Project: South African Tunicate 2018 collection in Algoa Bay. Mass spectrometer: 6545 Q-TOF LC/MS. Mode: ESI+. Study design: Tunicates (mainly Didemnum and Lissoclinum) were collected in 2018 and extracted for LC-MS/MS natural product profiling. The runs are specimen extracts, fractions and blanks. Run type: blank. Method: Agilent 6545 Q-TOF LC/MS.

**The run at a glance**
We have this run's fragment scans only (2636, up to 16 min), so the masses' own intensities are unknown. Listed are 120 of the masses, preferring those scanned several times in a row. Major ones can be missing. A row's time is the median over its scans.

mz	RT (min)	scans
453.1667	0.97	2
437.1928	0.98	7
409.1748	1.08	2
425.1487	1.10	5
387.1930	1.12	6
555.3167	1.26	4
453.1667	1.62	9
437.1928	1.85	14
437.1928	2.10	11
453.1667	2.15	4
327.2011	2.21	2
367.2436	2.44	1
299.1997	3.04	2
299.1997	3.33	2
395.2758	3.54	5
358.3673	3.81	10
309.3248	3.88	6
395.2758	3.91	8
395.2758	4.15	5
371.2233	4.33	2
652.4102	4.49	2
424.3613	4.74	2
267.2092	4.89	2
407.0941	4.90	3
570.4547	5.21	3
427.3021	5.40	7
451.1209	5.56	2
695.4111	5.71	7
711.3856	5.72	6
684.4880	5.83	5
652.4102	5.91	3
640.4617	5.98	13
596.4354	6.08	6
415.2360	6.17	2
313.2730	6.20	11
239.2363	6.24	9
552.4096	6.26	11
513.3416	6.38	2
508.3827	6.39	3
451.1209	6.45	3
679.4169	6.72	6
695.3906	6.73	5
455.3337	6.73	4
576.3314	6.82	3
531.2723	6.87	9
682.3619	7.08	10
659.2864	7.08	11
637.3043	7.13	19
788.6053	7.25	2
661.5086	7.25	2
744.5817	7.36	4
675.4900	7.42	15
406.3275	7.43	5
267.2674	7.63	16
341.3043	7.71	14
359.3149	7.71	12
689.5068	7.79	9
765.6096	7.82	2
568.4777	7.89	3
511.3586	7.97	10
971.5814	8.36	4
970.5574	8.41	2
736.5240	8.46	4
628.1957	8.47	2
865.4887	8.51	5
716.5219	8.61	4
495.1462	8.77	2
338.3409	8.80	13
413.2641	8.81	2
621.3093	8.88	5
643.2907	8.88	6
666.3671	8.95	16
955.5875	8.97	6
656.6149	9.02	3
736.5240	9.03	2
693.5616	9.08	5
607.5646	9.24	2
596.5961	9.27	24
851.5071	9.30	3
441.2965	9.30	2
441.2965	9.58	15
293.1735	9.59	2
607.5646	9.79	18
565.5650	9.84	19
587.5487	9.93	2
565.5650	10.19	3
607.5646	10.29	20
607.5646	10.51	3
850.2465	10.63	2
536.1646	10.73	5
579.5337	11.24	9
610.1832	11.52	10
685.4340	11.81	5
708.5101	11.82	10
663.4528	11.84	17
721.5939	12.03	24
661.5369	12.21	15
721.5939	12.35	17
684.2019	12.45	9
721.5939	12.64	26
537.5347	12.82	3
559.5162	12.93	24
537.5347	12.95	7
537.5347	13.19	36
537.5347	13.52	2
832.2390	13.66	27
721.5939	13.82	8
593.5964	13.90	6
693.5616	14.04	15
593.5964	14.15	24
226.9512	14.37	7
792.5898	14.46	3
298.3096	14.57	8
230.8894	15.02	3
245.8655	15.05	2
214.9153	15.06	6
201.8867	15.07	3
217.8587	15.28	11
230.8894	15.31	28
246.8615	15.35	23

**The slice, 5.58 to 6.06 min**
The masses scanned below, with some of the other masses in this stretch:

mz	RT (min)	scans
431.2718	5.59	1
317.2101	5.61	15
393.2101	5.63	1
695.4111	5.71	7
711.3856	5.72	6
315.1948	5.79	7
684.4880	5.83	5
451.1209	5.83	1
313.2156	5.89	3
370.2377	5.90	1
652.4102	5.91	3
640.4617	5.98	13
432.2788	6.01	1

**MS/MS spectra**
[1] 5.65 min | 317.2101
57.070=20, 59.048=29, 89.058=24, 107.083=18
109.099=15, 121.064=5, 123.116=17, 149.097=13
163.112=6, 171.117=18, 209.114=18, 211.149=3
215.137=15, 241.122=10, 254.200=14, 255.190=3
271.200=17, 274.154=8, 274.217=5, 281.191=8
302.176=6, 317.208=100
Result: By mass alone: 171.117 C13H15+, 163.112 C11H15O+, 149.097 C10H13O+, 123.116 C9H15+, 57.070 C4H9+.

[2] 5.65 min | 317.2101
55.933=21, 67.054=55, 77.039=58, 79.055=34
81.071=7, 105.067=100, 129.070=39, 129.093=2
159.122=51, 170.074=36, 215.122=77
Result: Best ion formula, uncertain: C20H29O3+. This scan alone may not settle the call. Much of the strong signal is not assigned to this ion.

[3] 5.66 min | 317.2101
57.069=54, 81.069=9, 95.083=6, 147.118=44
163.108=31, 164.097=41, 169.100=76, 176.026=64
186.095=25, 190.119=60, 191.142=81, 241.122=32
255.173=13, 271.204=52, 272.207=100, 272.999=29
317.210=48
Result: Precursor loses CH2O2 to 271.204. Best ion formula, uncertain: C20H29O3+. This scan alone may not settle the call.

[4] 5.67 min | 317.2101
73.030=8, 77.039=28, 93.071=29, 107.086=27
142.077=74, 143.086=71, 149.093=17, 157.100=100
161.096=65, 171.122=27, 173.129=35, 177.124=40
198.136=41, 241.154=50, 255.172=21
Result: Best ion formula, uncertain: C20H29O3+.

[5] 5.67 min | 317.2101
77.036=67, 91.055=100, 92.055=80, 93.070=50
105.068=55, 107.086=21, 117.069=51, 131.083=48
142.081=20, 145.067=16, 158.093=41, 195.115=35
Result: Best ion formula, uncertain: C20H29O3+. This scan alone may not settle the call. Much of the strong signal is not assigned to this ion.

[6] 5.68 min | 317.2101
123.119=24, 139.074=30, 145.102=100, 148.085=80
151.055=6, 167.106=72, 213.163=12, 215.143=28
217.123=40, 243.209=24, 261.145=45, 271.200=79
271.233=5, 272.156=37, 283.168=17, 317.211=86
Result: Precursor loses C2H2O3 to 243.209. Best ion formula, uncertain: C20H29O3+. This scan alone may not settle the call. Estimated probability 0.71.
Chance of each structure for C20H28O3 [M+H]+:
- CC12CCC3C(CC=C4CC(O)CCC43C)C1CC(=CO)C2=O: 8%
- C=CC(C=O)C1(C)CCC2C(CC=C3CC(O)CCC32C)C1=O: 4%
- CC12CCC3C(CC=C4CC(O)CCC43C)C1CC(C=O)C2=O: 4%
- CC12CCC3C(CC=C4CC(O)CCC43C)C1CC1(CO1)C2=O: 3%
- not listed: 81%

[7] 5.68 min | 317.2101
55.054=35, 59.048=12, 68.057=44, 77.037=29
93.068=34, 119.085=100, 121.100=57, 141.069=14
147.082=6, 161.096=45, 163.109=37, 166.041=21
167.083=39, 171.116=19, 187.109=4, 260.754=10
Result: Best ion formula, uncertain: C20H29O3+.

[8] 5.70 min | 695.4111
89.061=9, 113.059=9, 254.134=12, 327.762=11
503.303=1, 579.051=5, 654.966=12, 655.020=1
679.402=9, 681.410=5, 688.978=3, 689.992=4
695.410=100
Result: Best ion formula, uncertain: C39H60NaO9+. This scan alone may not settle the call.

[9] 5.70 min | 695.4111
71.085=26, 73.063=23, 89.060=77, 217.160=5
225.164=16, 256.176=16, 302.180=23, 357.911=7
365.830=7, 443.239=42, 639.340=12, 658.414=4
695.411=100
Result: C39H60NaO9+; most likely C39H60O9 as [M+Na]+. No structure assigned. This scan alone may not settle the call. Estimated probability 0.77.

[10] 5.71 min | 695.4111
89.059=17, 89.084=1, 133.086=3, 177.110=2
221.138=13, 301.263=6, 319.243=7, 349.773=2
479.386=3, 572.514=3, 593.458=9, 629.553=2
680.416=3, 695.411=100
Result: C39H60NaO9+; most likely C39H60O9 as [M+Na]+. No structure assigned. This scan alone may not settle the call. Estimated probability 0.79.

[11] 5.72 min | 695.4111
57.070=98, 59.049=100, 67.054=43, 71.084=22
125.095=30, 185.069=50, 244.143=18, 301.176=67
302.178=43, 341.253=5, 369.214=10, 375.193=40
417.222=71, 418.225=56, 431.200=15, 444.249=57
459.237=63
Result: C39H60NaO9+; most likely C39H60O9 as [M+Na]+. No structure assigned. This scan alone may not settle the call. Estimated probability 0.73.

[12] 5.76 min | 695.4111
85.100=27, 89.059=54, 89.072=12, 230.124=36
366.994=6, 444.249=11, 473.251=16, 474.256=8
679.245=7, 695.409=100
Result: Ion formula C39H60NaO9+; adduct and structure open. This scan alone may not settle the call.

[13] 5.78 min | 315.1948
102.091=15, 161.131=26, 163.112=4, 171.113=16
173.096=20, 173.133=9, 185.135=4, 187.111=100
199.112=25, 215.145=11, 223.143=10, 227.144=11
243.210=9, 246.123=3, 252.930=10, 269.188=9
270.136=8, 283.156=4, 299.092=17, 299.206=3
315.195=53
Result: [M+H]+ of C20H26O3; best candidate, uncertain: CC(C)c1ccc2c(c1)C(=O)CC1C(C)(C(=O)O)CCCC21C. Estimated probability 0.55.
Chance of each structure for C20H26O3 [M+H]+:
- CC(C)c1ccc2c(c1)C(=O)CC1C(C)(C(=O)O)CCCC21C: 55%
- CCc1c(C)ccc2c1C(=O)CC1C(C)(C(=O)O)CCCC21C: 5%
- not listed: 40%

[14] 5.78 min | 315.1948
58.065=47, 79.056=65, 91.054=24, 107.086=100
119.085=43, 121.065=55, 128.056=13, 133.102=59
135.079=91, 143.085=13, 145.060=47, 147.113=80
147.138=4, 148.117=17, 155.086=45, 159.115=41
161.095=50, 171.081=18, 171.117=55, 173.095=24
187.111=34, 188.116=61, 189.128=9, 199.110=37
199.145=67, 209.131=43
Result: Ion formula C20H27O3+; adduct and structure open. Estimated probability 0.90.

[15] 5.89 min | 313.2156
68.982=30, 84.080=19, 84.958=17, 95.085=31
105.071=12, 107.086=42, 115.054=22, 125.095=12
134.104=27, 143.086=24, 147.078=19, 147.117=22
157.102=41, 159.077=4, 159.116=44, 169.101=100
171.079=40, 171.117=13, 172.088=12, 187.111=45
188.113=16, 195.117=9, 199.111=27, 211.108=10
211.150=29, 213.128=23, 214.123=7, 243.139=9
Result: By mass alone: 169.101 C13H13+, 159.116 C12H15+, 143.086 C11H11+, 107.086 C8H11+, 95.085 C7H11+.

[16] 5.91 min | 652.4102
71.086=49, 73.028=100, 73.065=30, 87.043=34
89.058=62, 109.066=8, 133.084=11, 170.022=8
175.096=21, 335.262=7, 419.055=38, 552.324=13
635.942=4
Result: [M+NH4]+ of C28H58O15, probably HO-PEG14-OH, OCCOCCOCCOCCOCCOCCOCCOCCOCCOCCOCCOCCOCCOCCO. This scan alone may not settle the call. Estimated probability 0.77.
Chance of each structure for C28H58O15 [M+NH4]+:
- HO-PEG14-OH, OCCOCCOCCOCCOCCOCCOCCOCCOCCOCCOCCOCCOCCOCCO: 77%
- not listed: 23%

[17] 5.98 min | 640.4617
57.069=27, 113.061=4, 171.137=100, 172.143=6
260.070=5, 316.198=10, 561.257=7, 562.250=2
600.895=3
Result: Best ion formula, uncertain: C32H66NO11+. Estimated probability 0.71.
Chance of each structure for C32H62O11 [M+NH4]+:
- CCCCC(CC)C(=O)OCCOCCOCCOCCOCCOCCOCCOCCOC(=O)C(CC)CCCC: 31%
- CCCCCCCC(=O)OCCOCCOCCOCCOCCOCCOCCOCCOC(=O)CCCCCCC: 5%
- CCCCCCCC(=O)OCCOCCOCCOCCOCCOCCOCCOCCOC(=O)C(CC)CCCC: 4%
- not listed: 60%

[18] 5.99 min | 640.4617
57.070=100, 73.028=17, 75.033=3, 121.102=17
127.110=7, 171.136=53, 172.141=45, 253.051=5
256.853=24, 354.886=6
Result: [M+NH4]+ of C32H62O11; best candidate, uncertain: CCCCC(CC)C(=O)OCCOCCOCCOCCOCCOCCOCCOCCOC(=O)C(CC)CCCC.

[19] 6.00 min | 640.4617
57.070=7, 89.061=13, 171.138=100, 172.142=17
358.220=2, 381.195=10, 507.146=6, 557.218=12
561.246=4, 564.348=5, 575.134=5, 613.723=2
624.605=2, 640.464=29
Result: C32H66NO11+; most likely C32H62O11 as [M+NH4]+. No structure assigned. This scan alone may not settle the call. Estimated probability 0.82.
Chance of each structure for C32H62O11 [M+NH4]+:
- CCCCC(CC)C(=O)OCCOCCOCCOCCOCCOCCOCCOCCOC(=O)C(CC)CCCC: 43%
- CCCCCCCC(=O)OCCOCCOCCOCCOCCOCCOCCOCCOC(=O)C(CC)CCCC: 5%
- not listed: 52%

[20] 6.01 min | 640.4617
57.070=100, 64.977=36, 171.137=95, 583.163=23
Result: C32H66NO11+; most likely C32H62O11 as [M+NH4]+. No structure assigned. This scan alone may not settle the call. Estimated probability 0.82.
Chance of each structure for C32H62O11 [M+NH4]+:
- CCCCC(CC)C(=O)OCCOCCOCCOCCOCCOCCOCCOCCOC(=O)C(CC)CCCC: 43%
- CCCCCCCC(=O)OCCOCCOCCOCCOCCOCCOCCOCCOC(=O)C(CC)CCCC: 5%
- not listed: 52%

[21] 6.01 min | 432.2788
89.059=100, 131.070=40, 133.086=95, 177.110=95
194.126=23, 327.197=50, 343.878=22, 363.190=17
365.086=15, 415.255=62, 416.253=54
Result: Best ion formula, uncertain: C18H42NO10+. This spectrum alone may not be enough to confirm it. Estimated probability 0.63.
Chance of each structure for C18H38O10 [M+NH4]+:
- Nonaethylene glycol, OCCOCCOCCOCCOCCOCCOCCOCCOCCO: 41%
- not listed: 59%

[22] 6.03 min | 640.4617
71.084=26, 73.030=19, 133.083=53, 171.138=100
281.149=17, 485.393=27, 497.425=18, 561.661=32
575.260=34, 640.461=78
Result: Best ion formula, uncertain: C32H66NO11+.

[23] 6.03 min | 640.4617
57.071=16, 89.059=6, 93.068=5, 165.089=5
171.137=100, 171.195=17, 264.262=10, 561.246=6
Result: Best ion formula, uncertain: C32H66NO11+. This scan alone may not settle the call.

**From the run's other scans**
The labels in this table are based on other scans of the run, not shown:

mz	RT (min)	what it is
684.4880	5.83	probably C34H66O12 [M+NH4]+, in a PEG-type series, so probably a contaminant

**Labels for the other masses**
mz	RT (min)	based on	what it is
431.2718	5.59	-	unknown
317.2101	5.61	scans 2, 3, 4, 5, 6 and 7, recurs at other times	tentatively C20H29O3+ (the spectrum may be mixed) (perhaps background, or a peak's tail)
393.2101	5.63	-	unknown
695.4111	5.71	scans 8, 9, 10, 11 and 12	probably C39H60O9 [M+Na]+
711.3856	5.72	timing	probably [M+K]+ of the molecule that gives 695.4111 (C39H60O9)
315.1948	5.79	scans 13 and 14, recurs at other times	tentatively CC(C)c1ccc2c(c1)C(=O)CC1C(C)(C(=O)O)CCCC21C, C20H26O3 [M+H]+ (perhaps background, or a peak's tail)
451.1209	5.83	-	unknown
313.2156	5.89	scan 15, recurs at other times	unknown (perhaps background, or a peak's tail)
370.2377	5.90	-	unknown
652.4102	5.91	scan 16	likely HO-PEG14-OH, C28H58O15 [M+NH4]+, usually a lab contaminant
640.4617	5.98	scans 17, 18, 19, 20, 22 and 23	tentatively CCCCC(CC)C(=O)OCCOCCOCCOCCOCCOCCOCCOCCOC(=O)C(CC)CCCC, C32H62O11 [M+NH4]+, usually a lab contaminant
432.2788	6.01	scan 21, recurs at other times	tentatively C18H42NO10+ (perhaps background, or a peak's tail)

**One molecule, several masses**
- At 5.71 min, 2 masses probably come from one molecule, C39H60O9: 695.4111 [M+Na]+ and 711.3856 [M+K]+.